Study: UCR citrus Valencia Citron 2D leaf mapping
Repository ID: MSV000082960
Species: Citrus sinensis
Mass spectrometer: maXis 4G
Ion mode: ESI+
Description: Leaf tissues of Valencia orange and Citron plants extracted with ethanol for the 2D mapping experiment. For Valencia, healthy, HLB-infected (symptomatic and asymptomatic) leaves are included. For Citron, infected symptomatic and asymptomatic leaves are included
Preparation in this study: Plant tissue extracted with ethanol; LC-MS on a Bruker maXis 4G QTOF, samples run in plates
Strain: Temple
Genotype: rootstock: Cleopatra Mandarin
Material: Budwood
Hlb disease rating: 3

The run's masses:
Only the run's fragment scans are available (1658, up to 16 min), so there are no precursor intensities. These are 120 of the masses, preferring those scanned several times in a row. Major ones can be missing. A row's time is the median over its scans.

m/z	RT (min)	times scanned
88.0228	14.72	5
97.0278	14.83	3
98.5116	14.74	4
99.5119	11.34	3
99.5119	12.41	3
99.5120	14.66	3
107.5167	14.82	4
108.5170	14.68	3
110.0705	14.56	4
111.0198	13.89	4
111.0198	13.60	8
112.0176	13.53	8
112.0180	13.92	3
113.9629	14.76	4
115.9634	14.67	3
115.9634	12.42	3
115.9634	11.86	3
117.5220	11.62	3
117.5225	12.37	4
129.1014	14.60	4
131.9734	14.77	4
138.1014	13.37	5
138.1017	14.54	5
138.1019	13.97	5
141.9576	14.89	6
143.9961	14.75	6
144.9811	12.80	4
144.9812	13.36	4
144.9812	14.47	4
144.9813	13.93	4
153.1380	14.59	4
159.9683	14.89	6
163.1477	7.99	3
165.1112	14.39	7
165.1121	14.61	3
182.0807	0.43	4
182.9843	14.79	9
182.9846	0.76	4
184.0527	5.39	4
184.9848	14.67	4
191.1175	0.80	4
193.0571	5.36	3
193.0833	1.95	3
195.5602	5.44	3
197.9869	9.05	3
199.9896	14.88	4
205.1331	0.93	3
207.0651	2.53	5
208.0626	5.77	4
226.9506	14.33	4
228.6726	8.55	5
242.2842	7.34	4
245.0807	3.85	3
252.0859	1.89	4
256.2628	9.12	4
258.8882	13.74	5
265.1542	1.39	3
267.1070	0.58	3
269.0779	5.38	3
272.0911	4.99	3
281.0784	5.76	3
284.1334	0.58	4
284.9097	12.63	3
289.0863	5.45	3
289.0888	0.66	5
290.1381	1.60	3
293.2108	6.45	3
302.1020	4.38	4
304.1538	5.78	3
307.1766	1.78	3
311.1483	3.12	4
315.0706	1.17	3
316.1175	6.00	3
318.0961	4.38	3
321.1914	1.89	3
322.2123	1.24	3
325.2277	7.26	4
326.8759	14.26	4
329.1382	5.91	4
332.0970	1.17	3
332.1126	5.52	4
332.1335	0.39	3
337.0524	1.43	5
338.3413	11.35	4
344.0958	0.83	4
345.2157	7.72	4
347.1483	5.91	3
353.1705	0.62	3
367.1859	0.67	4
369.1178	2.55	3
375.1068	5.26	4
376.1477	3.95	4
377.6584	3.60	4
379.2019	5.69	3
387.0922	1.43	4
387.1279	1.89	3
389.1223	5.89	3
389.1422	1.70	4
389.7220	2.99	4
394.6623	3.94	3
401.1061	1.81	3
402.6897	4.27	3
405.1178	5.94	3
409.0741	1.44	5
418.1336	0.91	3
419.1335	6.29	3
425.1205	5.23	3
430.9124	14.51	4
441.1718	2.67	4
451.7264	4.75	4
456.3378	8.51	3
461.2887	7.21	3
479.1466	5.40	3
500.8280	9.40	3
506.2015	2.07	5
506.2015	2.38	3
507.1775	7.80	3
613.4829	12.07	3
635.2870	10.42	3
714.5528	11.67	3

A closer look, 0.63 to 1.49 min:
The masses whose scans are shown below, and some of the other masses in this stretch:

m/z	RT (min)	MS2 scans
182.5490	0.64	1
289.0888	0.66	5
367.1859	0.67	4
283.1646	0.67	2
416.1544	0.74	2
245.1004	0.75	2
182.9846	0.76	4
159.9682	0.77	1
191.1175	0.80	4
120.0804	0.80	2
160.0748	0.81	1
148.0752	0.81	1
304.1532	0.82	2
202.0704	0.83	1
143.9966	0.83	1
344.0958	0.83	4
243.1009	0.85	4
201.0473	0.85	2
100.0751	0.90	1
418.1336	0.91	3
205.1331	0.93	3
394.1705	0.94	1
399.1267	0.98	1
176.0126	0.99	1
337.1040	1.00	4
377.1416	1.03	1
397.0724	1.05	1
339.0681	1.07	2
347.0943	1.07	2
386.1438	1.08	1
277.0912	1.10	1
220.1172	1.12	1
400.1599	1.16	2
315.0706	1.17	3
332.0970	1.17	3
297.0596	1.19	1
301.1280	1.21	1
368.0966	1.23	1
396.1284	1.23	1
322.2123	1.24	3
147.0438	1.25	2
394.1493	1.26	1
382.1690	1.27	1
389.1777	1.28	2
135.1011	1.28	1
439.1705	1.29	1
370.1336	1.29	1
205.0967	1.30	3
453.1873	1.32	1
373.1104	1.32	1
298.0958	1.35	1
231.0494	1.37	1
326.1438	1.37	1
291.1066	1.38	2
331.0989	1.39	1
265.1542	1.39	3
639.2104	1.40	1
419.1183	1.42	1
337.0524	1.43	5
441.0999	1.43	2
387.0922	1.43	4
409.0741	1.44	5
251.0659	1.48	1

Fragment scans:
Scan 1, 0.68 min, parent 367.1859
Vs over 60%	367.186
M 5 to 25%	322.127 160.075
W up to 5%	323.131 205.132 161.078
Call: Tentatively CN(C)CCc1c[nH]c2ccc(OC3OC(CO)C(O)C(O)C3O)cc12 or a related isomer (C18H26N2O6, [M+H]+).
Peak assignments:
  160.075: C10H10NO+
  205.132: C12H17N2O+
  322.127: C16H20NO6+ loss of C2H7N
  367.186: precursor

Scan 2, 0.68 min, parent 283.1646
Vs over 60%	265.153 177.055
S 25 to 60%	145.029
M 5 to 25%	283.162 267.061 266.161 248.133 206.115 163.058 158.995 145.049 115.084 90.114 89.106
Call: Likely formula C14H22N2O4 ([M+H]+, ion C14H23N2O4+).
Peak assignments:
  89.106: C4H13N2+
  145.029: C9H5O2+
  145.049: C6H9O4+
  206.115: C12H16NO2+ loss of C2H7NO2
  265.153: C14H21N2O3+ loss of H2O
  283.162: precursor
Chance of each structure for C14H22N2O4 [M+H]+:
  COc1cc(C(O)CC(=O)NCCCCN)ccc1O (in silico), p=0.19
  COC1=CC(O)(CCC(=O)NCCCCN)C=CC1=O (in silico), p=0.03
  other, p=0.78

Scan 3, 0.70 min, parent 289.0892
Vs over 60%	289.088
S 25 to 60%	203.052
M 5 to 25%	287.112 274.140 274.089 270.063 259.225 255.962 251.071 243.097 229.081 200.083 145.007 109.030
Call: Ion formula C10H18NaO8+; adduct and structure open. A better scan would help confirm this.

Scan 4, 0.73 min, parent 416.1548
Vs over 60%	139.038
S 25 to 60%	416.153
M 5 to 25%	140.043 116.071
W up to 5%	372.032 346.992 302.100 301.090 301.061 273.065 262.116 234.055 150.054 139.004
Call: Likely formula C18H25NO10 ([M+H]+, ion C18H26NO10+). Likely class: Carboxylic acids and derivatives.
Peak assignments:
  116.071: C5H10NO2+
  139.038: C7H7O3+

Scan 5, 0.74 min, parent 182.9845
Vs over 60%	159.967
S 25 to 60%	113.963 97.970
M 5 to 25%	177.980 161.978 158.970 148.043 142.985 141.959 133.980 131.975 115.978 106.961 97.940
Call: Likely inorganic or metal-containing ion.

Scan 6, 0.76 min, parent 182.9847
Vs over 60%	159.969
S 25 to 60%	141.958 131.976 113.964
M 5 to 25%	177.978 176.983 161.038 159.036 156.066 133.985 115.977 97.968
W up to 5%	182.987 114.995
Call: Likely inorganic or metal-containing ion.

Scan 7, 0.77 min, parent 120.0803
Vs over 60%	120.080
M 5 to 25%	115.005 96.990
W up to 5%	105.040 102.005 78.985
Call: Best ion formula, uncertain: C8H10N+. A better scan would help confirm this.

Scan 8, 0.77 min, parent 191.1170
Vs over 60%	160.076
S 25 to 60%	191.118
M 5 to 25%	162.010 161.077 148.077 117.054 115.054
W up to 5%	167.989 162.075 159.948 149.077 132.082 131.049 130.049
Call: Likely formula C11H14N2O ([M+H]+, ion C11H15N2O+). Likely class: Indoles and derivatives. A better scan would help confirm this.
Peak assignments:
  115.054: C9H7+ loss of C2H8N2O
  160.076: C10H10NO+ loss of CH5N
  191.118: precursor
Chance of each structure for C11H14N2O [M+H]+:
  N-Methylserotonin, CNCCc1c[nH]c2ccc(O)cc12, p=0.22
  Norpsilocin, CNCCc1c[nH]c2cccc(O)c12, p=0.06
  alline, CN1CCC2(O)c3ccccc3NC12, p=0.04
  other, p=0.68

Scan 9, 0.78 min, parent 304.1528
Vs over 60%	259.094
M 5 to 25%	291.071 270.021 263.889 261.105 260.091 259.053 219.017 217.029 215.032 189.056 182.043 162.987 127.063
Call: Best ion formula, uncertain: C17H22NO4+. A better scan would help confirm this.
Peak assignments:
  182.043: C8H8NO4+
  189.056: C11H9O3+
  259.094: C15H15O4+ loss of C2H7N
  260.091: C14H14NO4+ loss of C3H8

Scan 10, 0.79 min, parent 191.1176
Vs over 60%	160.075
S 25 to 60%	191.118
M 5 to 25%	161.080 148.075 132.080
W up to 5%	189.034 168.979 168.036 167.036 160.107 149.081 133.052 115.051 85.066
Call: Likely N-Methylserotonin, CNCCc1c[nH]c2ccc(O)cc12 (C11H14N2O, [M+H]+). Likely class: Indoles and derivatives.
Peak assignments:
  132.080: C9H10N+ loss of C2H5NO
  148.075: C9H10NO+ loss of C2H5N
  160.075: C10H10NO+ loss of CH5N
  191.118: precursor
Chance of each structure for C11H14N2O [M+H]+:
  N-Methylserotonin, CNCCc1c[nH]c2ccc(O)cc12, p=0.77
  other, p=0.23

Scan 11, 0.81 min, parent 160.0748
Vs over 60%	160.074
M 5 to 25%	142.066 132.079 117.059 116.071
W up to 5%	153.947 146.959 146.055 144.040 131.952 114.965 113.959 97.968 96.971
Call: Neutral losses: CO to 132.079.

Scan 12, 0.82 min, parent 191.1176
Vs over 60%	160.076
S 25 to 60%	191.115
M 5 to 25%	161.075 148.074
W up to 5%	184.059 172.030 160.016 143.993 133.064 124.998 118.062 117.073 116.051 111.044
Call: Likely formula C11H14N2O ([M+H]+, ion C11H15N2O+). Likely class: Indoles and derivatives. A better scan would help confirm this.
Peak assignments:
  148.074: C9H10NO+ loss of C2H5N
  160.076: C10H10NO+ loss of CH5N
  191.115: precursor
Chance of each structure for C11H14N2O [M+H]+:
  N-Methylserotonin, CNCCc1c[nH]c2ccc(O)cc12, p=0.22
  Norpsilocin, CNCCc1c[nH]c2cccc(O)c12, p=0.06
  alline, CN1CCC2(O)c3ccccc3NC12, p=0.04
  other, p=0.68

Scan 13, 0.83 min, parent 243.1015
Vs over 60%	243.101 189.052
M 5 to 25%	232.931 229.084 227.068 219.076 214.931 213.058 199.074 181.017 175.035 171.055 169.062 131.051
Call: Likely formula C15H14O3 ([M+H]+, ion C15H15O3+).

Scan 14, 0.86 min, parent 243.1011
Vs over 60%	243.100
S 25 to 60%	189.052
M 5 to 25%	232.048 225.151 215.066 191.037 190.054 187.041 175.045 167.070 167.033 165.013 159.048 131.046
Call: Ion formula C15H15O3+; adduct and structure open. A better scan would help confirm this.

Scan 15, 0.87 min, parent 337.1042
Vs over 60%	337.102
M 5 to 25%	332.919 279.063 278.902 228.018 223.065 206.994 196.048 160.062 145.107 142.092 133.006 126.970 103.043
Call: Best ion formula, uncertain: C18H18NaO5+. This ion alone may not settle the call.

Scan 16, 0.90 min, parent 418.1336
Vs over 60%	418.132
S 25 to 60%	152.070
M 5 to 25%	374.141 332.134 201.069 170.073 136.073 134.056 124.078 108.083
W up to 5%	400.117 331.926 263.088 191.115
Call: Best ion formula, uncertain: C17H24NO11+.
Peak assignments:
  152.070: C8H10NO2+
  201.069: C16H9+
  332.134: C14H22NO8+ loss of C3H2O3
  374.141: C16H24NO9+ loss of CO2
  418.132: precursor
Chance of each structure for C17H23NO11 [M+H]+:
  Cc1ncc(COC2OC(COC(=O)CC(=O)O)C(O)C(O)C2O)c(CO)c1O, p=0.38
  other, p=0.62

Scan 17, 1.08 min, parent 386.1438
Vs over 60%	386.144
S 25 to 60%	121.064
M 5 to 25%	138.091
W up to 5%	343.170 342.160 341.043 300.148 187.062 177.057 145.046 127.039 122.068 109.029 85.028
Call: Likely formula C17H23NO9 ([M+H]+, ion C17H24NO9+).
Peak assignments:
  85.028: C4H5O2+
  121.064: C8H9O+
  127.039: C6H7O3+
  138.091: C8H12NO+
  386.144: precursor
Chance of each structure for C17H23NO9 [M+H]+:
  NCCc1ccc(OC2OC(COC(=O)CC(=O)O)C(O)C(O)C2O)cc1 (in silico), p=0.20
  other, p=0.80

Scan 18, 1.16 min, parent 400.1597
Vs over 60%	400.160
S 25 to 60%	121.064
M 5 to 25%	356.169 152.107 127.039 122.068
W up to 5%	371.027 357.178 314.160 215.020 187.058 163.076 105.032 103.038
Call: Likely formula C18H25NO9 ([M+H]+, ion C18H26NO9+). Likely class: Organooxygen compounds.
Peak assignments:
  121.064: C8H9O+
  127.039: C6H7O3+
  152.107: C9H14NO+
  187.058: C8H11O5+
  314.160: C15H24NO6+ loss of C3H2O3
  356.169: C17H26NO7+ loss of CO2
  400.160: precursor
Chance of each structure for C18H25NO9 [M+H]+:
  CNCCc1ccc(OC2OC(COC(=O)CC(=O)O)C(O)C(O)C2O)cc1 (in silico), p=0.22
  other, p=0.78

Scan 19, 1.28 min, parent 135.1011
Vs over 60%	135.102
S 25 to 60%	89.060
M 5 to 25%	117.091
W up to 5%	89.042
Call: Likely formula C6H14O3 ([M+H]+, ion C6H15O3+). Likely class: Organooxygen compounds.
Peak assignments:
  89.060: C4H9O2+ loss of C2H6O
  117.091: C6H13O2+ loss of H2O
  135.102: precursor
Chance of each structure for C6H14O3 [M+H]+:
  2-(2-Ethoxyethoxy)ethanol, CCOCCOCCO, p=0.32
  other, p=0.68

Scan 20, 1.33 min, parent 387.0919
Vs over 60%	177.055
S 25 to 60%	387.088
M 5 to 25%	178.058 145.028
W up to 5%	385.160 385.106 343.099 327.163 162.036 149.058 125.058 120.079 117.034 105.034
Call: Likely formula C16H18O11 ([M+H]+, ion C16H19O11+).
Peak assignments:
  145.028: C9H5O2+
  177.055: C10H9O3+
  387.088: precursor

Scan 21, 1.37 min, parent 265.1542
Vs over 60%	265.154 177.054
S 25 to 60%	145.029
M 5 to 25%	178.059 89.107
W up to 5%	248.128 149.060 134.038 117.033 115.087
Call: [M+H]+, C14H20N2O3, COc1cc(C=CC(=O)NCCCCN)ccc1O, Feruloylputrescine [level 2]. Belongs to Phenylpropanoids and polyketides > Cinnamic acids and derivatives.
Peak assignments:
  89.107: C4H13N2+
  115.087: C5H11N2O+
  117.033: C8H5O+
  145.029: C9H5O2+
  149.060: C9H9O2+
  177.054: C10H9O3+ feruloyl acylium
  248.128: C14H18NO3+ loss of NH3
  265.154: precursor

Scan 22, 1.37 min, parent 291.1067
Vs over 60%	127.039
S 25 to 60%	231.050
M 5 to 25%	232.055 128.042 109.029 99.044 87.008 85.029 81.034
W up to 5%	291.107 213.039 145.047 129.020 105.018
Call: Ion formula C12H19O8+; adduct and structure open. Likely class: Organooxygen compounds.
Peak assignments:
  81.034: C5H5O+
  85.029: C4H5O2+
  87.008: C3H3O3+
  99.044: C5H7O2+
  109.029: C6H5O2+
  127.039: C6H7O3+
  213.039: C9H9O6+
  231.050: C9H11O7+ loss of C3H8O
  291.107: precursor
Chance of each structure for C12H20O9 [M+H-H2O]+:
  CC(C)OC1OC(COC(=O)CC(=O)O)C(O)C(O)C1O (in silico), p=0.18
  other, p=0.82

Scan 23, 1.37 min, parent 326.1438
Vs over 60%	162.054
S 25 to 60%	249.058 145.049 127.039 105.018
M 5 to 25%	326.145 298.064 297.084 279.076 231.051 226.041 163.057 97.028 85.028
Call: Ion formula C12H24NO9+; adduct and structure open. Likely class: Organooxygen compounds.
Peak assignments:
  85.028: C4H5O2+
  97.028: C5H5O2+
  105.018: C3H5O4+
  127.039: C6H7O3+
  145.049: C6H9O4+
  162.054: C9H8NO2+
  231.051: C9H11O7+
  249.058: C9H13O8+
  326.145: precursor

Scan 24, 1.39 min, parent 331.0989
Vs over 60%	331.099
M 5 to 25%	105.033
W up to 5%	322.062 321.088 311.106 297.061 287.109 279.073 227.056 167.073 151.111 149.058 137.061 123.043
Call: Likely formula C12H20O9 ([M+Na]+, ion C12H20NaO9+). This ion alone may not settle the call.
Peak assignments:
  105.033: C7H5O+
  123.043: C7H7O2+
  137.061: C8H9O2+
  151.111: C10H15O+
  227.056: C10H11O6+
  279.073: C10H15O9+ loss of C2H5Na
  287.109: C11H20NaO7+ loss of CO2
  331.099: precursor

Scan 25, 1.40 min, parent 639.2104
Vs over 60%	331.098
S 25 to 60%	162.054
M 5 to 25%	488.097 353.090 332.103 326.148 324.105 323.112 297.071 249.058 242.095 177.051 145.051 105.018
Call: Appears at about the same time as scan 24, and the two masses fit one molecule, C12H20O9, as [M+Na]+ there and [2M+Na]+ here. So this ion is probably C24H40NaO18+.
Peak assignments:
  105.018: C3H5O4+
  177.051: C8H10NaO3+
  353.090: C9H21O14+

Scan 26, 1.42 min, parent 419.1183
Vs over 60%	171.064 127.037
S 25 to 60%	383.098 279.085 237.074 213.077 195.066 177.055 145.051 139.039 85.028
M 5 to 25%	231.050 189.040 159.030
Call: Likely formula C17H22O12 ([M+H]+, ion C17H23O12+). Likely class: Organooxygen compounds.
Peak assignments:
  85.028: C4H5O2+
  127.037: C6H7O3+
  139.039: C7H7O3+
  171.064: C8H11O4+
  177.055: C10H9O3+
  189.040: C7H9O6+
  195.066: C10H11O4+
  231.050: C9H11O7+
  237.074: C12H13O5+
  279.085: C14H15O6+
  383.098: C17H19O10+ loss of 2 H2O
Chance of each structure for C17H22O12 [M+H]+:
  COc1cc(OC2OC(COC(=O)CC(=O)O)C(O)C(O)C2O)cc(OC)c1O (in silico), p=0.10
  COc1cc(OC2OC(COC(=O)CC(=O)O)C(O)C(O)C2O)cc(O)c1OC (in silico), p=0.03
  other, p=0.87

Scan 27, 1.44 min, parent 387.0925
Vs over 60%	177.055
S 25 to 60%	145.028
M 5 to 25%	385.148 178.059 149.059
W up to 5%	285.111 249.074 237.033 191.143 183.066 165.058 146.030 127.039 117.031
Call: Likely formula C16H18O11 ([M+H]+, ion C16H19O11+).
Peak assignments:
  127.039: C6H7O3+
  145.028: C9H5O2+
  149.059: C9H9O2+
  177.055: C10H9O3+

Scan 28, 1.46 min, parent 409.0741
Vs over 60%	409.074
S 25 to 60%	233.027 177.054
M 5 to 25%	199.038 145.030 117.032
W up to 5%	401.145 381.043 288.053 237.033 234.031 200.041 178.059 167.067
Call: Elutes with scan 20, and together they fit one molecule, C16H18O11, as [M+H]+ there and [M+Na]+ here. Likely O-Feruloylgalactaric acid, COc1cc(C=CC(=O)OC(C(=O)O)C(O)C(O)C(O)C(=O)O)ccc1O (C16H18O11, [M+Na]+). Likely class: Organooxygen compounds.
Peak assignments:
  167.067: C7H12NaO3+
  177.054: C10H9O3+ feruloyl acylium
  199.038: C12H7O3+
  381.043: C14H14NaO11+ loss of C2H4
  409.074: precursor
Chance of each structure for C16H18O11 [M+Na]+:
  O-Feruloylgalactaric acid, COc1cc(C=CC(=O)OC(C(=O)O)C(O)C(O)C(O)C(=O)O)ccc1O, p=0.81
  other, p=0.19

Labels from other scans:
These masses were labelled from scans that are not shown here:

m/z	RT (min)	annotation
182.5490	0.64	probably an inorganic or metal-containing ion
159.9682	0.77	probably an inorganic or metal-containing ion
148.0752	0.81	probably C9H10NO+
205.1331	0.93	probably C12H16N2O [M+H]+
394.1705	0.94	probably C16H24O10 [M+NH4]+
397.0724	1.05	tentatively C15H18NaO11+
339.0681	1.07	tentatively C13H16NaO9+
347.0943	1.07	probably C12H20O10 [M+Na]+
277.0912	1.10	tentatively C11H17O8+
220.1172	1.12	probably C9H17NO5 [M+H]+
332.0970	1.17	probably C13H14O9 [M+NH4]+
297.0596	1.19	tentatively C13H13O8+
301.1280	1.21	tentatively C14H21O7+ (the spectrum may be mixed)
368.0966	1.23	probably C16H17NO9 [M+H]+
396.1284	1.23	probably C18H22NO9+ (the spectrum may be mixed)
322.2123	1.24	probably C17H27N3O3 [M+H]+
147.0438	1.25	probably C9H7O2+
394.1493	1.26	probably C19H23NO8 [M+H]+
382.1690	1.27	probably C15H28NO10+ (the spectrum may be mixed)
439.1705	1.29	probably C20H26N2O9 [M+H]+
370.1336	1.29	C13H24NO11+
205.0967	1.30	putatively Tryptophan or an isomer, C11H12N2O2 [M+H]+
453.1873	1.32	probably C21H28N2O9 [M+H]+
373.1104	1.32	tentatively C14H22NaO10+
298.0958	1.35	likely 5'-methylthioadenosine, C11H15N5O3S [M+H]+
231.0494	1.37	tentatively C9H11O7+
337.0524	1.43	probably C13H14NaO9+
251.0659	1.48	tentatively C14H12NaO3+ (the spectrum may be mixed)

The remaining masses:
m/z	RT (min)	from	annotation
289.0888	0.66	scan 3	probably C10H18NaO8+
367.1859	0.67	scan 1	tentatively CN(C)CCc1c[nH]c2ccc(OC3OC(CO)C(O)C(O)C3O)cc12 or an isomer, C18H26N2O6 [M+H]+
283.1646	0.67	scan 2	probably C14H22N2O4 [M+H]+
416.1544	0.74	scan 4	probably C18H25NO10 [M+H]+
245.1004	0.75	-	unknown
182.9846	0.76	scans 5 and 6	probably an inorganic or metal-containing ion
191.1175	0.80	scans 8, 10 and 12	likely N-Methylserotonin, C11H14N2O [M+H]+
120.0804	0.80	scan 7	tentatively C8H10N+
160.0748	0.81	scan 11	unknown
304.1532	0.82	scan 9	tentatively C17H22NO4+
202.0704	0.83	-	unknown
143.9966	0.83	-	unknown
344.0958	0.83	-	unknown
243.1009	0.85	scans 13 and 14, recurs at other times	probably C15H14O3 [M+H]+ (perhaps background, or a peak's tail)
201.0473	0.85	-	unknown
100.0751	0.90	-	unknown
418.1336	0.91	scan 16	tentatively C17H24NO11+
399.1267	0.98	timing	probably [M+Na]+ of the molecule that gives 394.1705 (C16H24O10)
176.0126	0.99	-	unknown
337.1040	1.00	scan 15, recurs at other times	tentatively C18H18NaO5+ (perhaps background, or a peak's tail)
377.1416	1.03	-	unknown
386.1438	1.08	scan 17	probably C17H23NO9 [M+H]+
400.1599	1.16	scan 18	probably C18H25NO9 [M+H]+
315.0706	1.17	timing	probably [M+H]+ of the molecule that gives 332.0970 (C13H14O9)
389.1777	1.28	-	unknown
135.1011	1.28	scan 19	probably C6H14O3 [M+H]+
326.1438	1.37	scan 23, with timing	probably [M+NH4]+ of the molecule that gives 331.0989 (C12H20O9)
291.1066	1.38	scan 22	C12H19O8+
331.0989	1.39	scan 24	probably C12H20O9 [M+Na]+
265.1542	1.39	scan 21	putatively Feruloylputrescine, C14H20N2O3 [M+H]+
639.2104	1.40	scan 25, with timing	probably [2M+Na]+ of the molecule that gives 331.0989 (C12H20O9)
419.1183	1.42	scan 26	probably C17H22O12 [M+H]+
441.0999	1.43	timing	probably [M+Na]+ of the molecule that gives 419.1183 (C17H22O12)
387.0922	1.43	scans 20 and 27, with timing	probably [M+H]+ of the molecule that gives 409.0741 (likely O-Feruloylgalactaric acid)
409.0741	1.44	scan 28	likely O-Feruloylgalactaric acid, C16H18O11 [M+Na]+

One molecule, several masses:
- At 0.94 min, 2 masses probably come from one molecule, C16H24O10: 394.1705 [M+NH4]+ and 399.1267 [M+Na]+.
- At 1.17 min, 2 masses probably come from one molecule, C13H14O9: 332.0970 [M+NH4]+ and 315.0706 [M+H]+.
- At 1.39 min, 3 masses probably come from one molecule, C12H20O9: 331.0989 [M+Na]+, 326.1438 [M+NH4]+ and 639.2104 [2M+Na]+.
- At 1.42 min, 2 masses probably come from one molecule, C17H22O12: 419.1183 [M+H]+ and 441.0999 [M+Na]+.
- At 1.44 min, 2 masses probably come from one molecule, likely O-Feruloylgalactaric acid (C16H18O11): 409.0741 [M+Na]+ and 387.0922 [M+H]+.